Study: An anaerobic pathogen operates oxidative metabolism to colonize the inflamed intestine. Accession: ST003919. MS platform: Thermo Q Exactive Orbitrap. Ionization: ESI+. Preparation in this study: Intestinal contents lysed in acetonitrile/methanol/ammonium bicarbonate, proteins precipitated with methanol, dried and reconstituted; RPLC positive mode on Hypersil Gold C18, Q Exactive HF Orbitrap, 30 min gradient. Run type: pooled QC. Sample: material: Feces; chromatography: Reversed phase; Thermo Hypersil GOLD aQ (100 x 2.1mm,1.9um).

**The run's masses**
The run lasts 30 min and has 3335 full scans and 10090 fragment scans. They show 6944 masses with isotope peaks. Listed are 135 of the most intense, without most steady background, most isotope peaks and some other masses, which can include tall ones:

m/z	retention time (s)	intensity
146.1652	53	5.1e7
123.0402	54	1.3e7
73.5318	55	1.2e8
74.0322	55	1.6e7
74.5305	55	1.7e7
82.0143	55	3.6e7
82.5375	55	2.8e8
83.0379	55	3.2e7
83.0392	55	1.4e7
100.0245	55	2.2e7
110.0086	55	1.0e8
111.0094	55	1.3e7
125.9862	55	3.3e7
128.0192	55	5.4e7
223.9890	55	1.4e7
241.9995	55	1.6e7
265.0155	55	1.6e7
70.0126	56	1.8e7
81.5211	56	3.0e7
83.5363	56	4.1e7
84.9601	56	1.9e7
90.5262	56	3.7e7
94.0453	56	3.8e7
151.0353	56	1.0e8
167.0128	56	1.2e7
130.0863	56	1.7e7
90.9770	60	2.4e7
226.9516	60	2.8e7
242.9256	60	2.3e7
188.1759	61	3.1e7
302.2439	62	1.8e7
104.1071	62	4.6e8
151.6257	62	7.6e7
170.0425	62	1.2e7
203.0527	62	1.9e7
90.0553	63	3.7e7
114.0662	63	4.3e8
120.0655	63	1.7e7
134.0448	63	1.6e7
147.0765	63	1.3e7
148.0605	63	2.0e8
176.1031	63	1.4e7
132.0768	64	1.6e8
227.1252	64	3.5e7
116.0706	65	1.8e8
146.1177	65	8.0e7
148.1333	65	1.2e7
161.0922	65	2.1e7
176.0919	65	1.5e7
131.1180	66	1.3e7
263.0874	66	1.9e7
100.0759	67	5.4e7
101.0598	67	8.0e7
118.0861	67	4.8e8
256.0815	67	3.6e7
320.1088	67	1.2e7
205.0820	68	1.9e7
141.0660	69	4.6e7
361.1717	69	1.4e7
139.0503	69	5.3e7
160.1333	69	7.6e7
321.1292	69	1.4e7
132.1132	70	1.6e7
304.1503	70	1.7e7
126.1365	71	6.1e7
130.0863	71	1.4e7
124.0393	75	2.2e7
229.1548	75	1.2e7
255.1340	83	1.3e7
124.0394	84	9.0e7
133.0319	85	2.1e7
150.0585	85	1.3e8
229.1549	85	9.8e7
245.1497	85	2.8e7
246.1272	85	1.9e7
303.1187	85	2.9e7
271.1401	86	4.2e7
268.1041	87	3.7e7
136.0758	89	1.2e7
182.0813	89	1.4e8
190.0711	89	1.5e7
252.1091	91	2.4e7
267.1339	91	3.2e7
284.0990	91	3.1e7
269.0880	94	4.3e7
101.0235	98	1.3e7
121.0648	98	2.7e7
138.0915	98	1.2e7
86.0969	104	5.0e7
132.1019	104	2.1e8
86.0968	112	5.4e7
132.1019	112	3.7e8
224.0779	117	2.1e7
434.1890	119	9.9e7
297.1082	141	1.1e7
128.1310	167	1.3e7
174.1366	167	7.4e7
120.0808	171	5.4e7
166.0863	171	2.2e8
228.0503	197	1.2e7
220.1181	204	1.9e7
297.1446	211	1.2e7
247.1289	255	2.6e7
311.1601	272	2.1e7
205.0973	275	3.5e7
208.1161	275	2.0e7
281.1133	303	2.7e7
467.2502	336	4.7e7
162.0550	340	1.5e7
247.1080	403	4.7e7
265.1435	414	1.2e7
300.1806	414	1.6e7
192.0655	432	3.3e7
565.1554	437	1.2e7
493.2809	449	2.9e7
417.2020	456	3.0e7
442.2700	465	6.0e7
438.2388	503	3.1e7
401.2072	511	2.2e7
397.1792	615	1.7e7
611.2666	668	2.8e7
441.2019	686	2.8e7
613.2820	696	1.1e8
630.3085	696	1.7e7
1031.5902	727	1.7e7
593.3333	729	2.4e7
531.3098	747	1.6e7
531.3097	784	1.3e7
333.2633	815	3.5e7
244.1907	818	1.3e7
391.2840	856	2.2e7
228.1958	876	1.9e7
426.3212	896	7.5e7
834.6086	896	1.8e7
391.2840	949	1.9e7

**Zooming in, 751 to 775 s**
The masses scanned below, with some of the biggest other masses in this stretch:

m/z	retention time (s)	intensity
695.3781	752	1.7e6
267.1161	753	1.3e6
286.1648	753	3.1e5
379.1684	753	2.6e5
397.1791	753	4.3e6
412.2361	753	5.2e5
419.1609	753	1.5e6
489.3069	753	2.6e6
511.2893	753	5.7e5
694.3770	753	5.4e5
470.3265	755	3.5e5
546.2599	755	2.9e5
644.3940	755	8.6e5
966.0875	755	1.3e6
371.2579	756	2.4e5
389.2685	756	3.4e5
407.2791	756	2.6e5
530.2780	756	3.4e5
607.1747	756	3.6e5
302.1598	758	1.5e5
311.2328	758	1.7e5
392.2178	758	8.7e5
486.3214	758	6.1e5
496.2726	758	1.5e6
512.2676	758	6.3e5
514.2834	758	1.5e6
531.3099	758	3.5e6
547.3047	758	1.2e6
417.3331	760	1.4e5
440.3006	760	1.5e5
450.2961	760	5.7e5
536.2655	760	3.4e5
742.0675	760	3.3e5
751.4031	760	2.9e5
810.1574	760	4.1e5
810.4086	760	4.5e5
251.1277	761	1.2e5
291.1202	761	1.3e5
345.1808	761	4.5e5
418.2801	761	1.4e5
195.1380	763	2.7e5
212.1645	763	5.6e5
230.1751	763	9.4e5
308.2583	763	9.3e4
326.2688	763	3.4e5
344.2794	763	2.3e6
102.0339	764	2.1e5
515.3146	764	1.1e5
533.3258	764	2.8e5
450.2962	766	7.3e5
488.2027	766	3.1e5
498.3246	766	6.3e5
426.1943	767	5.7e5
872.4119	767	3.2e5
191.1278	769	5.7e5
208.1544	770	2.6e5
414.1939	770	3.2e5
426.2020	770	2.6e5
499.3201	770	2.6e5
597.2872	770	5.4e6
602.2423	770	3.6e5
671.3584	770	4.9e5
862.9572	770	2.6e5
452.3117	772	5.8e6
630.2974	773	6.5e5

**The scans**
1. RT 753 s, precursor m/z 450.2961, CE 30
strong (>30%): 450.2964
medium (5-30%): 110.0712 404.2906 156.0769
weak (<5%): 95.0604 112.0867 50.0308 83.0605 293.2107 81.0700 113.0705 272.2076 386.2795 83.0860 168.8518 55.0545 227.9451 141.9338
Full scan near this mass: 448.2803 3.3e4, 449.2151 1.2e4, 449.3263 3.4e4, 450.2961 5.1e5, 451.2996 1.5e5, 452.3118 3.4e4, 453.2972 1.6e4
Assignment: Ion C24H40N3O5+, likely [M+H]+ of C24H39N3O5; structure open. Likely class: Carboxylic acids and derivatives.
Fragment ions: m/z 450.2964 C24H40N3O5+ precursor; m/z 404.2906 C23H38N3O3+ loss of CH2O2; m/z 386.2795 C23H36N3O2+ loss of CH2O2 + H2O; m/z 293.2107 C18H29O3+ loss of C6H11N3O2; m/z 156.0769 C6H10N3O2+; m/z 113.0705 C5H9N2O+; m/z 112.0867 C5H10N3+; m/z 110.0712 C5H8N3+; m/z 95.0604 C5H7N2+; m/z 83.0605 C4H7N2+; m/z 81.0700 C6H9+

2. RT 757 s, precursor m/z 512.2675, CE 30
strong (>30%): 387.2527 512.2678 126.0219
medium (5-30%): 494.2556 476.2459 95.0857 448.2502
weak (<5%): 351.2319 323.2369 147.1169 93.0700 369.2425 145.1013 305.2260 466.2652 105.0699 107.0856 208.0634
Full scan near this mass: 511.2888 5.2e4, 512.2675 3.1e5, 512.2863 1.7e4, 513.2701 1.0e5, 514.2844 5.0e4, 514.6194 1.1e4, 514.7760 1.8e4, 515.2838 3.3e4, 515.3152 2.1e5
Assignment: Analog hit: taurohyocholic acid | CC(CCC(=O)NCCS(=O)(=O)O)C1CCC2C3C(O)C(O)C4CC(O)CCC4(C)C3CCC12C | [M+H-2H2O]+ | delta +31.9898 | +O2. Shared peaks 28, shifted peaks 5. That gives C26H42NO7S+. The formula is firmer than the structure.
Fragment ions: m/z 512.2678 C26H42NO7S+ precursor; m/z 387.2527 C24H35O4+ loss of C2H7NO3S; m/z 369.2425 C24H33O3+; m/z 351.2319 C24H31O2+; m/z 208.0634 C7H14NO4S+; m/z 147.1169 C11H15+; m/z 145.1013 C11H13+; m/z 126.0219 C2H8NO3S+; m/z 107.0856 C8H11+; m/z 105.0699 C8H9+; m/z 95.0857 C7H11+; m/z 93.0700 C7H9+

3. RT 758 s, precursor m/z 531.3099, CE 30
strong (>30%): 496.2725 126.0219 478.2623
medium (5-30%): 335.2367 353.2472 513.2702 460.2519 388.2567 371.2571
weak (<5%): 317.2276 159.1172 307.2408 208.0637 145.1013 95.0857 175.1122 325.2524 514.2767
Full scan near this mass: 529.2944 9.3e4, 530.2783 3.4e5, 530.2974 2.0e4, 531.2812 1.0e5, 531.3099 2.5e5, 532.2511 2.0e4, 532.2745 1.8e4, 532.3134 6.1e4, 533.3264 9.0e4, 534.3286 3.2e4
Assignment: Level 3: related to the [M+NH4]+ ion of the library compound, CC(CCC(=O)O)C1CCC2C3C(O)CC4CC(NCCS(=O)(=O)O)CCC4(C)C3CCC12C, with +O -H2 (+13.9793 Da). (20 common, 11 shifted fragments) That gives C26H43NO7S ([M+NH4]+). The scaffold is a hypothesis.
Fragment ions: m/z 496.2725 C26H42NO6S+ loss of H2O + NH3; m/z 478.2623 C26H40NO5S+ loss of 2 H2O + NH3; m/z 460.2519 C26H38NO4S+; m/z 371.2571 C24H35O3+; m/z 175.1122 C12H15O+; m/z 159.1172 C12H15+; m/z 145.1013 C11H13+; m/z 126.0219 C2H8NO3S+; m/z 95.0857 C7H11+

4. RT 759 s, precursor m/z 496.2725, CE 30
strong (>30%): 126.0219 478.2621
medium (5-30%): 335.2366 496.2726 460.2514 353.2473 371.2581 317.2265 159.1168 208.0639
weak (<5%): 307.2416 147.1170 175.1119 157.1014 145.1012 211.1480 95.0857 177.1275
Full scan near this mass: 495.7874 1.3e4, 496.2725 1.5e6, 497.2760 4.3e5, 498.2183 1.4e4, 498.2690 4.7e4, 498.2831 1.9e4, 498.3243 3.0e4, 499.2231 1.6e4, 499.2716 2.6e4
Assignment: Comes out with scan 3, and together they fit one molecule, C26H43NO7S, as [M+NH4]+ there and [M+H-H2O]+ here. So this ion is probably C26H42NO6S+.
Fragment ions: m/z 496.2726 C26H42NO6S+ precursor; m/z 478.2621 C26H40NO5S+ loss of H2O; m/z 460.2514 C26H38NO4S+ loss of 2 H2O; m/z 371.2581 C24H35O3+ loss of C2H7NO3S; m/z 353.2473 C24H33O2+; m/z 335.2366 C24H31O+; m/z 317.2265 C24H29+; m/z 307.2416 C23H31+; m/z 208.0639 C7H14NO4S+; m/z 175.1119 C12H15O+; m/z 159.1168 C12H15+; m/z 157.1014 C12H13+; m/z 147.1170 C11H15+; m/z 126.0219 C2H8NO3S+

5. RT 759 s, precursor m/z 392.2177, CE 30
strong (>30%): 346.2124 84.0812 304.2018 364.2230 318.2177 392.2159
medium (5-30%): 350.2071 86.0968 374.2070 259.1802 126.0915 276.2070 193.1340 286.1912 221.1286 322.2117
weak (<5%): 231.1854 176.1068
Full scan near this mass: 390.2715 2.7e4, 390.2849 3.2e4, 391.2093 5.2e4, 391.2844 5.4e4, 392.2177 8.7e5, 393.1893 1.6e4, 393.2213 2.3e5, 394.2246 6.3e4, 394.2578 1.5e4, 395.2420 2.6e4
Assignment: Ion formula probably C20H30N3O5+.
Fragment ions: m/z 392.2159 C20H30N3O5+ precursor; m/z 374.2070 C20H28N3O4+ loss of H2O; m/z 364.2230 C19H30N3O4+ loss of CO; m/z 350.2071 C18H28N3O4+ loss of C2H2O; m/z 346.2124 C19H28N3O3+ loss of CH2O2; m/z 322.2117 C17H28N3O3+ loss of C3H2O2; m/z 318.2177 C18H28N3O2+ loss of C2H2O3; m/z 304.2018 C17H26N3O2+ loss of C3H4O3; m/z 286.1912 C17H24N3O+ loss of C3H6O4; m/z 276.2070 C16H26N3O+ loss of C4H4O4; m/z 259.1802 C16H23N2O+ loss of C4H7NO4; m/z 231.1854 C15H23N2+ loss of C5H7NO5; m/z 221.1286 C12H17N2O2+ loss of C8H13NO3; m/z 193.1340 C11H17N2O+ loss of C9H13NO4; m/z 176.1068 C11H14NO+; m/z 126.0915 C7H12NO+; m/z 86.0968 C5H12N+; m/z 84.0812 C5H10N+

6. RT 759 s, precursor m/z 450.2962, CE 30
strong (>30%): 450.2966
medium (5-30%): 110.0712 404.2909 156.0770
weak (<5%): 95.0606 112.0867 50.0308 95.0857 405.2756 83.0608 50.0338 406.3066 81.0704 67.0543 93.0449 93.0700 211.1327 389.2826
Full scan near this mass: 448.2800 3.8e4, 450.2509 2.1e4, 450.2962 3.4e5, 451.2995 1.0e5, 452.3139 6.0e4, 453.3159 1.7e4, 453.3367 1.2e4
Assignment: Ion C24H40N3O5+, likely [M+H]+ of C24H39N3O5; structure open. Likely class: Carboxylic acids and derivatives.
Fragment ions: m/z 450.2966 C24H40N3O5+ precursor; m/z 406.3066 C23H40N3O3+ loss of CO2; m/z 405.2756 C23H37N2O4+ loss of CH3NO; m/z 404.2909 C23H38N3O3+ loss of CH2O2; m/z 156.0770 C6H10N3O2+; m/z 112.0867 C5H10N3+; m/z 110.0712 C5H8N3+; m/z 95.0857 C7H11+; m/z 95.0606 C5H7N2+; m/z 83.0608 C4H7N2+; m/z 81.0704 C6H9+

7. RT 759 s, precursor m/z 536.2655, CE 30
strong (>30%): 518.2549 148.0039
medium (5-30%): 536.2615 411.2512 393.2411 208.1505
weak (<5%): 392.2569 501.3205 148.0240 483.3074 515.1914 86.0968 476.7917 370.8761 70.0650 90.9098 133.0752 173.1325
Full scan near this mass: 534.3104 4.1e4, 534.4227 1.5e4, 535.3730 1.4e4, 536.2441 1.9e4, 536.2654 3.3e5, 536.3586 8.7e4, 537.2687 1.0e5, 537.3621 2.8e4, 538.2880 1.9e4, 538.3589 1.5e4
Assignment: Comes out with scan 3, and together they fit one molecule, C26H43NO7S, as [M+NH4]+ there and [M+Na]+ here. [M+Na]+ of C26H43NO7S; a weak lead is CC(CCC(=O)NCCS(=O)(=O)O)C1CCC2C3C(O)CC4CC(O)CCC4(C)C3CC(=O)C12C or something close to it. Likely class: Steroids and steroid derivatives.
Fragment ions: m/z 536.2615 C26H43NNaO7S+ precursor; m/z 518.2549 C26H41NNaO6S+ loss of H2O; m/z 411.2512 C24H36NaO4+ loss of C2H7NO3S

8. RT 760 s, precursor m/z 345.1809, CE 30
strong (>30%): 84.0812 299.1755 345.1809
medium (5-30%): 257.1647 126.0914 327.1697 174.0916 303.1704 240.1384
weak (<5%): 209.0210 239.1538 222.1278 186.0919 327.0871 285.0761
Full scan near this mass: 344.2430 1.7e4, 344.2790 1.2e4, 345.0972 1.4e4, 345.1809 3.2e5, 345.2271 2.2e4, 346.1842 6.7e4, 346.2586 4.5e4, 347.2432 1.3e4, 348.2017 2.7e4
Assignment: Ion formula probably C19H25N2O4+.
Fragment ions: m/z 345.1809 C19H25N2O4+ precursor; m/z 327.1697 C19H23N2O3+ loss of H2O; m/z 303.1704 C17H23N2O3+ loss of C2H2O; m/z 299.1755 C18H23N2O2+ loss of CH2O2; m/z 257.1647 C16H21N2O+ loss of C3H4O3; m/z 240.1384 C16H18NO+ loss of C3H7NO3; m/z 174.0916 C11H12NO+ loss of C8H13NO3; m/z 126.0914 C7H12NO+; m/z 84.0812 C5H10N+

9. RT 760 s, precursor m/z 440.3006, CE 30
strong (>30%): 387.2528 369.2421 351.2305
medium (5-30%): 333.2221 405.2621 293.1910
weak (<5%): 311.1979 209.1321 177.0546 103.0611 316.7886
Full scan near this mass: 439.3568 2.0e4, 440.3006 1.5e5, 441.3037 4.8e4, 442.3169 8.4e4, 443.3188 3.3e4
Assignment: Ion C24H42NO6+, likely [M+NH4]+ of C24H38O6; structure open. Likely class: Steroids and steroid derivatives.
Fragment ions: m/z 387.2528 C24H35O4+ loss of 2 H2O + NH3; m/z 369.2421 C24H33O3+; m/z 293.1910 C21H25O+; m/z 209.1321 C16H17+

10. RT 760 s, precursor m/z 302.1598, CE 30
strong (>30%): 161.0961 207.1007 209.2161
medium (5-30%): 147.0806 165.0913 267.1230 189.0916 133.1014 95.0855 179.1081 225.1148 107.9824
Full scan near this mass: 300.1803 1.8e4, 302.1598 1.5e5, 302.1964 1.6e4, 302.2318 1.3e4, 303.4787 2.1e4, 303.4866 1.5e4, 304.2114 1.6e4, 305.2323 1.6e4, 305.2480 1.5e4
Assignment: Ion C14H24NO6+, likely [M+NH4]+ of C14H20O6; structure open.
Fragment ions: m/z 267.1230 C14H19O5+ loss of H2O + NH3; m/z 189.0916 C12H13O2+; m/z 165.0913 C10H13O2+ loss of C4H11NO4; m/z 161.0961 C11H13O+; m/z 147.0806 C10H11O+; m/z 133.1014 C10H13+ loss of C4H11NO6; m/z 95.0855 C7H11+

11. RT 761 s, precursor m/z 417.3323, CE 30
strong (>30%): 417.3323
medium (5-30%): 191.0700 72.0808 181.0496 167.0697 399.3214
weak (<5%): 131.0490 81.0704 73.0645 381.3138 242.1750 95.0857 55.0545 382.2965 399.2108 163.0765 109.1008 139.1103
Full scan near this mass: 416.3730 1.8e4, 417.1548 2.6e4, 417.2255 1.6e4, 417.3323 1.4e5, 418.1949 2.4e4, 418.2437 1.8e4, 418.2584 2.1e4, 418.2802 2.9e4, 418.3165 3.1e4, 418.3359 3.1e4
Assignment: Ion formula probably C22H45N2O5+.
Fragment ions: m/z 417.3323 C22H45N2O5+ precursor; m/z 399.3214 C22H43N2O4+ loss of H2O; m/z 382.2965 C22H40NO4+ loss of H2O + NH3; m/z 242.1750 C13H24NO3+ loss of C9H21NO2; m/z 191.0700 C11H11O3+; m/z 181.0496 C9H9O4+; m/z 167.0697 C9H11O3+; m/z 163.0765 C10H11O2+; m/z 131.0490 C9H7O+; m/z 109.1008 C8H13+; m/z 95.0857 C7H11+; m/z 81.0704 C6H9+; m/z 73.0645 C4H9O+; m/z 72.0808 C4H10N+; m/z 55.0545 C4H7+

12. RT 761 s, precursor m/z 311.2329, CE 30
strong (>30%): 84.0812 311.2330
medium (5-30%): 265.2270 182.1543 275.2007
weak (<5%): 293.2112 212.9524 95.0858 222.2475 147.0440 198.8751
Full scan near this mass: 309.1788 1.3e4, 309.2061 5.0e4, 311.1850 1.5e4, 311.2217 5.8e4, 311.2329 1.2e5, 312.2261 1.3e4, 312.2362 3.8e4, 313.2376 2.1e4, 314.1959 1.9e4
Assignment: Composition C17H31N2O3+; not identified further. Likely class: Carboxylic acids and derivatives.
Fragment ions: m/z 311.2330 C17H31N2O3+ precursor; m/z 265.2270 C16H29N2O+ loss of CH2O2; m/z 182.1543 C11H20NO+ loss of C6H11NO2; m/z 84.0812 C5H10N+

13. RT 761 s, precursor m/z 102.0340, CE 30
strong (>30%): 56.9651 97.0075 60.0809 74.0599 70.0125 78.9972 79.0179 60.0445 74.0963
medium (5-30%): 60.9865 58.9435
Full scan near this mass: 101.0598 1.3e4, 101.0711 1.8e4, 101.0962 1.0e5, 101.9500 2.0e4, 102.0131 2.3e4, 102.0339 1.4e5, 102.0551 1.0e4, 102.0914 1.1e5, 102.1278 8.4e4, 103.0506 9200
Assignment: No confident formula. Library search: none. The spectrum may be mixed.

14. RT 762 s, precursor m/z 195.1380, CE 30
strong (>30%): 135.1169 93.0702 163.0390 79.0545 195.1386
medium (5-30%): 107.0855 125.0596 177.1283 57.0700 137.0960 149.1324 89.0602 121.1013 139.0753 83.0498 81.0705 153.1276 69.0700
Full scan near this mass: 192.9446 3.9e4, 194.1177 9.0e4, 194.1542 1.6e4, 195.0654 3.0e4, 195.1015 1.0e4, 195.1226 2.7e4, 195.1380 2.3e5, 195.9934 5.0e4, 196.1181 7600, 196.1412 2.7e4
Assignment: Composition C12H19O2+; not identified further.
Fragment ions: m/z 195.1386 C12H19O2+ precursor; m/z 177.1283 C12H17O+ loss of H2O; m/z 153.1276 C10H17O+ loss of C2H2O; m/z 149.1324 C11H17+ loss of CH2O2; m/z 139.0753 C8H11O2+ loss of C4H8; m/z 137.0960 C9H13O+ loss of C3H6O; m/z 135.1169 C10H15+ loss of C2H4O2; m/z 125.0596 C7H9O2+ loss of C5H10; m/z 121.1013 C9H13+ loss of C3H6O2; m/z 107.0855 C8H11+ loss of C4H8O2; m/z 93.0702 C7H9+ loss of C5H10O2; m/z 83.0498 C5H7O+ loss of C7H12O; m/z 81.0705 C6H9+ loss of C6H10O2; m/z 79.0545 C6H7+ loss of C6H12O2; m/z 69.0700 C5H9+ loss of C7H10O2; m/z 57.0700 C4H9+ loss of C8H10O2

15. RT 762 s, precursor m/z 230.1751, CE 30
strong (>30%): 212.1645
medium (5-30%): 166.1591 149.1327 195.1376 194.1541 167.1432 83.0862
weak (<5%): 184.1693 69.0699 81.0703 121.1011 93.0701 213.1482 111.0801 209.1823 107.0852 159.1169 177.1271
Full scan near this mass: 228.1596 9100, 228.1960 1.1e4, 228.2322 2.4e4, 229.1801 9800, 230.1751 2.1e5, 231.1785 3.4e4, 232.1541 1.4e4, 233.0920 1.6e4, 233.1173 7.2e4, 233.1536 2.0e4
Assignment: Ion C12H24NO3+, likely [M+H]+ of C12H23NO3; structure open. Likely class: Fatty Acyls.
Fragment ions: m/z 212.1645 C12H22NO2+ loss of H2O; m/z 195.1376 C12H19O2+ loss of H2O + NH3; m/z 194.1541 C12H20NO+ loss of 2 H2O; m/z 184.1693 C11H22NO+ loss of CH2O2; m/z 167.1432 C11H19O+ loss of CH5NO2; m/z 166.1591 C11H20N+ loss of CH2O2 + H2O; m/z 149.1327 C11H17+; m/z 83.0862 C6H11+ loss of C6H13NO3; m/z 69.0699 C5H9+ loss of C7H15NO3
Ranked candidates for C12H23NO3 [M+H]+: 12-amino-12-oxododecanoic acid, NC(=O)CCCCCCCCCCC(=O)O (in silico): 21%; something else: 79%

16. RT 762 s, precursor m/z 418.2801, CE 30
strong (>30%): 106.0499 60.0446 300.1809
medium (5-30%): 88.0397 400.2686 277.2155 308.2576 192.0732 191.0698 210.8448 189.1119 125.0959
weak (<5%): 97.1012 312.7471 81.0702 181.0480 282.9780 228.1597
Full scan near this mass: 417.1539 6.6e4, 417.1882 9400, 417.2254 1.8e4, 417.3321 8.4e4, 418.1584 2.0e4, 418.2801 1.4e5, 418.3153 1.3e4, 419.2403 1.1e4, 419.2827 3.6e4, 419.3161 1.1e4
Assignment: Ion C21H40NO7+, likely [M+H]+ of C21H39NO7; structure open.
Fragment ions: m/z 400.2686 C21H38NO6+ loss of H2O; m/z 308.2576 C19H34NO2+ loss of C2H6O5; m/z 300.1809 C15H26NO5+ loss of C6H14O2; m/z 277.2155 C18H29O2+; m/z 191.0698 C11H11O3+; m/z 189.1119 C9H17O4+; m/z 125.0959 C8H13O+; m/z 106.0499 C3H8NO3+; m/z 97.1012 C7H13+; m/z 88.0397 C3H6NO2+; m/z 81.0702 C6H9+; m/z 60.0446 C2H6NO+

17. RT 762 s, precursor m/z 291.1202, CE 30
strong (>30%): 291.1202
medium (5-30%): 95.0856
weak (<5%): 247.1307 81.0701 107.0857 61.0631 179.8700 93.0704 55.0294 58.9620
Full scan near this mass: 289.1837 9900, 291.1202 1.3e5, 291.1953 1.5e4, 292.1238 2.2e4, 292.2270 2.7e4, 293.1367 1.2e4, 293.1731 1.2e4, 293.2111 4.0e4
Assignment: Ion formula probably C14H20NaO5+.
Fragment ions: m/z 291.1202 C14H20NaO5+ precursor; m/z 247.1307 C13H20NaO3+ loss of CO2; m/z 107.0857 C8H11+ loss of C6H9NaO5; m/z 95.0856 C7H11+ loss of C7H9NaO5; m/z 93.0704 C7H9+ loss of C7H11NaO5; m/z 81.0701 C6H9+
Ranked candidates for C14H20O5 [M+Na]+: 5-(3-ethoxycarbonylcyclopent-2-en-1-yl)-3-oxohexanoic acid, CCOC(=O)C1=CC(C(C)CC(=O)CC(=O)O)CC1: 20%; CCCCCc1oc(CCC(=O)O)c(C(=O)O)c1C: 7%; something else: 73%

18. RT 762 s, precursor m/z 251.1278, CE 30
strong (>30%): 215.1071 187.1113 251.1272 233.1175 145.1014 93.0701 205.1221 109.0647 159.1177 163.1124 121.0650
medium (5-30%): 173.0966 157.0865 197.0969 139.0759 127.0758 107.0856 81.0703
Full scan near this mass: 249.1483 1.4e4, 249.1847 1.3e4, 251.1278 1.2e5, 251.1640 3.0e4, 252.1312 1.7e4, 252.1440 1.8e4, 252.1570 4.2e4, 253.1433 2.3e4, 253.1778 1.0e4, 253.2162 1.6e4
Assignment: Composition C14H19O4+; not identified further.
Fragment ions: m/z 251.1272 C14H19O4+ precursor; m/z 233.1175 C14H17O3+ loss of H2O; m/z 215.1071 C14H15O2+ loss of 2 H2O; m/z 205.1221 C13H17O2+ loss of CH2O2; m/z 197.0969 C14H13O+ loss of 3 H2O; m/z 187.1113 C13H15O+ loss of CH2O2 + H2O; m/z 173.0966 C12H13O+ loss of C2H6O3; m/z 163.1124 C11H15O+ loss of C3H4O3; m/z 159.1177 C12H15+ loss of C2H4O4; m/z 157.0865 C8H13O3+ loss of C6H6O; m/z 145.1014 C11H13+ loss of C3H6O4; m/z 139.0759 C8H11O2+ loss of C6H8O2; m/z 127.0758 C7H11O2+ loss of C7H8O2; m/z 121.0650 C8H9O+ loss of C6H10O3; m/z 109.0647 C7H9O+ loss of C7H10O3; m/z 107.0856 C8H11+ loss of C6H8O4; m/z 93.0701 C7H9+ loss of C7H10O4; m/z 81.0703 C6H9+ loss of C8H10O4

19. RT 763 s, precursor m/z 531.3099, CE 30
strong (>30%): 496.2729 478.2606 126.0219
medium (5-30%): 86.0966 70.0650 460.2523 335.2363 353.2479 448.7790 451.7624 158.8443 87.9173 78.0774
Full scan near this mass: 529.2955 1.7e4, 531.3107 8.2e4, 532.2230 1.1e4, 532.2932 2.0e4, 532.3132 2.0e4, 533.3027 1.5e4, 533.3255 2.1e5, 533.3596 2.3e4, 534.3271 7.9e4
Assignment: Elutes with scan 7, and the two masses fit one molecule, C26H43NO7S, as [M+Na]+ there and [M+NH4]+ here. The ion is then C26H47N2O7S+.
Fragment ions: m/z 496.2729 C26H42NO6S+ loss of H2O + NH3; m/z 460.2523 C26H38NO4S+; m/z 126.0219 C2H8NO3S+; m/z 86.0966 C5H12N+; m/z 70.0650 C4H8N+
Ranked candidates for C26H43NO7S [M+NH4]+: CC(CCC(=O)NCCS(=O)(=O)O)C1CCC2C3C(=O)C(O)C4CC(O)CCC4(C)C3CCC12C (in silico): 13%; 7-oxo-taurodeoxycholate, CC(CCC(=O)NCCS(=O)(=O)O)C1CCC2C3C(=O)CC4CC(O)CCC4(C)C3CC(O)C12C: 9%; CC(CCC(=O)NCCS(=O)(=O)O)C1CCC2C3C(=O)CC4C(O)C(O)CCC4(C)C3CCC12C (in silico): 3%; something else: 75%

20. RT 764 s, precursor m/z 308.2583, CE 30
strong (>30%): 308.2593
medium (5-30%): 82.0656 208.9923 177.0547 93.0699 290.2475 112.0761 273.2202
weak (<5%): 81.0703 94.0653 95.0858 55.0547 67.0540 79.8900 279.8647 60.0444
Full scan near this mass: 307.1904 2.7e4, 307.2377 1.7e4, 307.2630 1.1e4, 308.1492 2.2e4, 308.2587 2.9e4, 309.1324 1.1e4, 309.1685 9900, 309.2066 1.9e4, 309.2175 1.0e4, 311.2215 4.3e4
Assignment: Composition C19H34NO2+; not identified further.
Fragment ions: m/z 308.2593 C19H34NO2+ precursor; m/z 290.2475 C19H32NO+ loss of H2O; m/z 112.0761 C6H10NO+ loss of C13H24O; m/z 95.0858 C7H11+; m/z 94.0653 C6H8N+; m/z 93.0699 C7H9+; m/z 82.0656 C5H8N+; m/z 81.0703 C6H9+; m/z 67.0540 C5H7+; m/z 60.0444 C2H6NO+; m/z 55.0547 C4H7+

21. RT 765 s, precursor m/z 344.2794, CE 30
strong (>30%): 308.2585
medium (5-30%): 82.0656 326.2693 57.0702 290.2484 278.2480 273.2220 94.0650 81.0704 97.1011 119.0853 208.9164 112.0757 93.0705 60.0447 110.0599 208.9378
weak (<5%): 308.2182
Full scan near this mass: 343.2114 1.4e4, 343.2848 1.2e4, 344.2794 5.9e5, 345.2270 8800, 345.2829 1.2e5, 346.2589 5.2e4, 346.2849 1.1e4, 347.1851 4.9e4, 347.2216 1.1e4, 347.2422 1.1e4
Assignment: Composition C19H38NO4+; not identified further.
Fragment ions: m/z 326.2693 C19H36NO3+ loss of H2O; m/z 308.2585 C19H34NO2+ loss of 2 H2O; m/z 290.2484 C19H32NO+ loss of 3 H2O; m/z 278.2480 C18H32NO+; m/z 273.2220 C19H29O+; m/z 119.0853 C9H11+; m/z 112.0757 C6H10NO+; m/z 110.0599 C6H8NO+; m/z 97.1011 C7H13+; m/z 94.0650 C6H8N+; m/z 93.0705 C7H9+; m/z 82.0656 C5H8N+; m/z 81.0704 C6H9+; m/z 60.0447 C2H6NO+; m/z 57.0702 C4H9+

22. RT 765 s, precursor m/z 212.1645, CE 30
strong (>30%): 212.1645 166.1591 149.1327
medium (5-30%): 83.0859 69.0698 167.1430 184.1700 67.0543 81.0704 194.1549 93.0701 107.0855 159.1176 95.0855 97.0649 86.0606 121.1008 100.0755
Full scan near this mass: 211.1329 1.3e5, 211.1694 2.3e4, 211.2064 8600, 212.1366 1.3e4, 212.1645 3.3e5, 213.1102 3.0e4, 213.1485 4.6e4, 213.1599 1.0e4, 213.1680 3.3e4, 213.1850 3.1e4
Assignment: Elutes with scan 15, and the two masses fit one molecule, C12H23NO3, as [M+H]+ there and [M+H-H2O]+ here. The ion is then C12H22NO2+.
Fragment ions: m/z 212.1645 C12H22NO2+ precursor; m/z 194.1549 C12H20NO+ loss of H2O; m/z 184.1700 C11H22NO+ loss of CO; m/z 167.1430 C11H19O+ loss of CH3NO; m/z 166.1591 C11H20N+ loss of CH2O2; m/z 159.1176 C12H15+ loss of 2 H2O + NH3; m/z 149.1327 C11H17+ loss of CH5NO2; m/z 121.1008 C9H13+ loss of C3H9NO2; m/z 107.0855 C8H11+ loss of C4H11NO2; m/z 100.0755 C5H10NO+ loss of C7H12O; m/z 97.0649 C6H9O+ loss of C6H13NO; m/z 95.0855 C7H11+ loss of C5H11NO2; m/z 93.0701 C7H9+ loss of C5H13NO2; m/z 86.0606 C4H8NO+ loss of C8H14O; m/z 83.0859 C6H11+ loss of C6H11NO2; m/z 81.0704 C6H9+ loss of C6H13NO2; m/z 69.0698 C5H9+ loss of C7H13NO2; m/z 67.0543 C5H7+ loss of C7H15NO2

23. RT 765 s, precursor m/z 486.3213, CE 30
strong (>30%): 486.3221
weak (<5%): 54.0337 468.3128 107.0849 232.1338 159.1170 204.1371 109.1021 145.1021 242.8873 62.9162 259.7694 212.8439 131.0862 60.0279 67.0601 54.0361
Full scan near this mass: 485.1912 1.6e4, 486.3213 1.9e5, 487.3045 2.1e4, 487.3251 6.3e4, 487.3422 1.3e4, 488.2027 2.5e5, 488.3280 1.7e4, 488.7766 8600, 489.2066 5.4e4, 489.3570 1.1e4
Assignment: Composition C29H44NO5+; not identified further.
Fragment ions: m/z 486.3221 C29H44NO5+ precursor; m/z 468.3128 C29H42NO4+ loss of H2O; m/z 232.1338 C14H18NO2+; m/z 159.1170 C12H15+; m/z 145.1021 C11H13+; m/z 131.0862 C10H11+; m/z 109.1021 C8H13+; m/z 107.0849 C8H11+; m/z 54.0337 C3H4N+
Ranked candidates for C29H43NO5 [M+H]+: Delaminomycin C, CCC(O)C(C)C=CC=CC(O)CC1C=CC2CC(C)CC(C)C2C1(C)C(O)=C1C(=O)CNC1=O: 34%; CCC(O)C(C)C=CC=CC(O)CC1C=CC2CC(C)CC(C)C2C1(C)C(=O)C1C(=O)CNC1=O: 9%; CC1CC(=O)C2CC(O)C3C(C)(CC45OC(=O)CC3(C)C4(C)CCC34CC(C)CC(CN35)O4)C2C1: 8%; CC12CCC3C(CCC4(O)CC(O)CCC34C=NC3CCCCC3)C1(O)CCC2C1=CC(=O)OC1: 7%; something else: 42%

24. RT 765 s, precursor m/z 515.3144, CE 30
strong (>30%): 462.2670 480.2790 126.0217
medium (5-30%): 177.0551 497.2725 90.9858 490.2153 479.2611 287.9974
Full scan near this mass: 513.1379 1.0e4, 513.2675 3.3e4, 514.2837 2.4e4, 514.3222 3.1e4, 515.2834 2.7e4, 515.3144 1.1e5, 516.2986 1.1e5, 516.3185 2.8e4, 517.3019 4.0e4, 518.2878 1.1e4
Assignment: Ion formula probably C26H47N2O6S+. This ion alone may not settle the call.
Fragment ions: m/z 480.2790 C26H42NO5S+ loss of H2O + NH3; m/z 462.2670 C26H40NO4S+ loss of 2 H2O + NH3; m/z 177.0551 C10H9O3+; m/z 126.0217 C2H8NO3S+; m/z 90.9858 C2H3O2S+

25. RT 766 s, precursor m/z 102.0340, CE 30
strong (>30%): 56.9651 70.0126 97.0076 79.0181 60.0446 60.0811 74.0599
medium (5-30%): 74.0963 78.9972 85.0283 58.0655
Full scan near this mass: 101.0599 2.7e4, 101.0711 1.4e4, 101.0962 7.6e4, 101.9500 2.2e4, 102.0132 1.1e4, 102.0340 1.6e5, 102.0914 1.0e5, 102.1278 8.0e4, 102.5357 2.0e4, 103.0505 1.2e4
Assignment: No confident formula. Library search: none. The spectrum may be mixed.

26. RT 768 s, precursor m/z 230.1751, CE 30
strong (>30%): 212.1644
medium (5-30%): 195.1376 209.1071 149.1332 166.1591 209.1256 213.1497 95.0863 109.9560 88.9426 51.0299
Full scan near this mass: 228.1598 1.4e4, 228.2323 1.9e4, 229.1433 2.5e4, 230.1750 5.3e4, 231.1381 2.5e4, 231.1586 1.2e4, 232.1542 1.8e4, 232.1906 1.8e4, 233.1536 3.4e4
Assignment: Ion C12H24NO3+, likely [M+H]+ of C12H23NO3; structure open.
Fragment ions: m/z 212.1644 C12H22NO2+ loss of H2O; m/z 195.1376 C12H19O2+ loss of H2O + NH3; m/z 166.1591 C11H20N+ loss of CH2O2 + H2O; m/z 149.1332 C11H17+; m/z 95.0863 C7H11+ loss of C5H13NO3

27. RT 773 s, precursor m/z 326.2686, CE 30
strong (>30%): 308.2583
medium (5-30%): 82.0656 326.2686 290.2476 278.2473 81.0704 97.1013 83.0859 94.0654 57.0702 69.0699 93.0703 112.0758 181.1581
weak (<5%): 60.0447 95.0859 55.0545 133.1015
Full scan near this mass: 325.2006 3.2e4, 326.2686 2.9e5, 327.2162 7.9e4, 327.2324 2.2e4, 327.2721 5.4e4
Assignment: Comes out with scan 21, and the two masses fit one molecule, C19H37NO4, as [M+H]+ there and [M+H-H2O]+ here. Going by this scan only: Tentatively the lipid SPB 19:3;O3 (C19H35NO3, [M+H]+).
Fragment ions: m/z 326.2686 C19H36NO3+ precursor; m/z 308.2583 C19H34NO2+ loss of H2O; m/z 290.2476 C19H32NO+ loss of 2 H2O; m/z 278.2473 C18H32NO+ loss of CH4O2; m/z 181.1581 C12H21O+ loss of C7H15NO2; m/z 112.0758 C6H10NO+; m/z 97.1013 C7H13+; m/z 95.0859 C7H11+; m/z 94.0654 C6H8N+; m/z 93.0703 C7H9+; m/z 83.0859 C6H11+; m/z 82.0656 C5H8N+; m/z 81.0704 C6H9+; m/z 69.0699 C5H9+; m/z 60.0447 C2H6NO+; m/z 57.0702 C4H9+; m/z 55.0545 C4H7+

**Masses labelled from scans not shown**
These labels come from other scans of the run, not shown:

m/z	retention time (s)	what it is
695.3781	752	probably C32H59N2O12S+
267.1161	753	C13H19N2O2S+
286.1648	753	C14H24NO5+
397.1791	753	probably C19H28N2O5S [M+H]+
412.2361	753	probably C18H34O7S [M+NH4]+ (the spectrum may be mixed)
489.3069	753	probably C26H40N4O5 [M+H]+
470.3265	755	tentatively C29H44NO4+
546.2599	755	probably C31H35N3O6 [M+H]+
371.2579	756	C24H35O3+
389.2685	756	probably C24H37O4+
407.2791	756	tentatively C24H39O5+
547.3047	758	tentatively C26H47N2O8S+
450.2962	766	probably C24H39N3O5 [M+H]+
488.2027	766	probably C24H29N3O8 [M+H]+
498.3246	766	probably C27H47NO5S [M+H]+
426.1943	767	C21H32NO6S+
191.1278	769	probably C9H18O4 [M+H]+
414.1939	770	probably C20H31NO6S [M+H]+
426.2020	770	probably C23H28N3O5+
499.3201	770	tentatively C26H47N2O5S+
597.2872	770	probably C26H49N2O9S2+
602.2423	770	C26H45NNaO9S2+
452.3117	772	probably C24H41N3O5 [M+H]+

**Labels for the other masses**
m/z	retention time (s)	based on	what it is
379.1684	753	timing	probably [M+H-H2O]+ of the molecule that gives 397.1791 (C19H28N2O5S)
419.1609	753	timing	probably [M+Na]+ of the molecule that gives 397.1791 (C19H28N2O5S)
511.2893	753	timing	probably [M+Na]+ of the molecule that gives 489.3069 (C26H40N4O5)
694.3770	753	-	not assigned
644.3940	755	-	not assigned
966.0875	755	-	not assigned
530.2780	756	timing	probably [M+H]+ of the molecule that gives 547.3047 (tentatively C26H43NO8S)
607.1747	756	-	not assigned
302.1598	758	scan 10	probably C14H20O6 [M+NH4]+
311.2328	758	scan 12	C17H31N2O3+
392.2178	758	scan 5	tentatively C20H30N3O5+
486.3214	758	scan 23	C29H44NO5+
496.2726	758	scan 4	C26H42NO6S+
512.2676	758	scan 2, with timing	probably [M+H-H2O]+ of the molecule that gives 547.3047 (tentatively C26H43NO8S)
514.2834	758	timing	probably [M+H]+ of the molecule that gives 536.2655 (C26H43NO7S)
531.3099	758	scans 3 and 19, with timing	probably [M+NH4]+ of the molecule that gives 536.2655 (C26H43NO7S)
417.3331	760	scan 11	tentatively C22H45N2O5+
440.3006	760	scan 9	probably C24H38O6 [M+NH4]+
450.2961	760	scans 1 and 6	probably C24H39N3O5 [M+H]+
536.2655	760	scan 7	tentatively CC(CCC(=O)NCCS(=O)(=O)O)C1CCC2C3C(O)CC4CC(O)CCC4(C)C3CC(=O)C12C or an isomer, C26H43NO7S [M+Na]+
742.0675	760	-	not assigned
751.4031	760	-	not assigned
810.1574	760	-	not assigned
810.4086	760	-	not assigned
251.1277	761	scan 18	C14H19O4+
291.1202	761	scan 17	tentatively C14H20NaO5+
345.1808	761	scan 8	tentatively C19H25N2O4+
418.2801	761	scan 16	probably C21H39NO7 [M+H]+
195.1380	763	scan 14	C12H19O2+
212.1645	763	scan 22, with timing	probably [M+H-H2O]+ of the molecule that gives 230.1751 (C12H23NO3)
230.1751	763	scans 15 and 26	probably C12H23NO3 [M+H]+
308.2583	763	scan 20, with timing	probably [M+H-H2O]+ of the molecule that gives 326.2688 (tentatively SPB 19:3;O3)
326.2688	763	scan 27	tentatively SPB 19:3;O3, C19H35NO3 [M+H]+
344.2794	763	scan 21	C19H38NO4+
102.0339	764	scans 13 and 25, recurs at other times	not assigned (perhaps background, or a peak's tail)
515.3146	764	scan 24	tentatively C26H47N2O6S+
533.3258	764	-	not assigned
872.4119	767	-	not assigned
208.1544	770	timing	probably [M+NH4]+ of the molecule that gives 191.1278 (C9H18O4)
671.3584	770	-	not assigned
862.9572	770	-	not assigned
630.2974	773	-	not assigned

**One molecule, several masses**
- At 753 s, 3 masses probably come from one molecule, C19H28N2O5S: 397.1791 [M+H]+, 419.1609 [M+Na]+ and 379.1684 [M+H-H2O]+.
- At 753 s, 2 masses probably come from one molecule, C26H40N4O5: 489.3069 [M+H]+ and 511.2893 [M+Na]+.
- At 758 s, 3 masses probably come from one molecule, C26H43NO8S: 547.3047 [M+NH4]+, 530.2780 [M+H]+ and 512.2676 [M+H-H2O]+.
- At 760 s, 3 masses probably come from one molecule, tentatively CC(CCC(=O)NCCS(=O)(=O)O)C1CCC2C3C(O)CC4CC(O)CCC4(C)C3CC(=O)C12C or an isomer (C26H43NO7S): 536.2655 [M+Na]+, 514.2834 [M+H]+ and 531.3099 [M+NH4]+.
- At 763 s, 2 masses probably come from one molecule, tentatively SPB 19:3;O3 (C19H35NO3): 326.2688 [M+H]+ and 308.2583 [M+H-H2O]+.
- At 763 s, 2 masses probably come from one molecule, C12H23NO3: 230.1751 [M+H]+ and 212.1645 [M+H-H2O]+.
- At 769 s, 2 masses probably come from one molecule, C9H18O4: 191.1278 [M+H]+ and 208.1544 [M+NH4]+.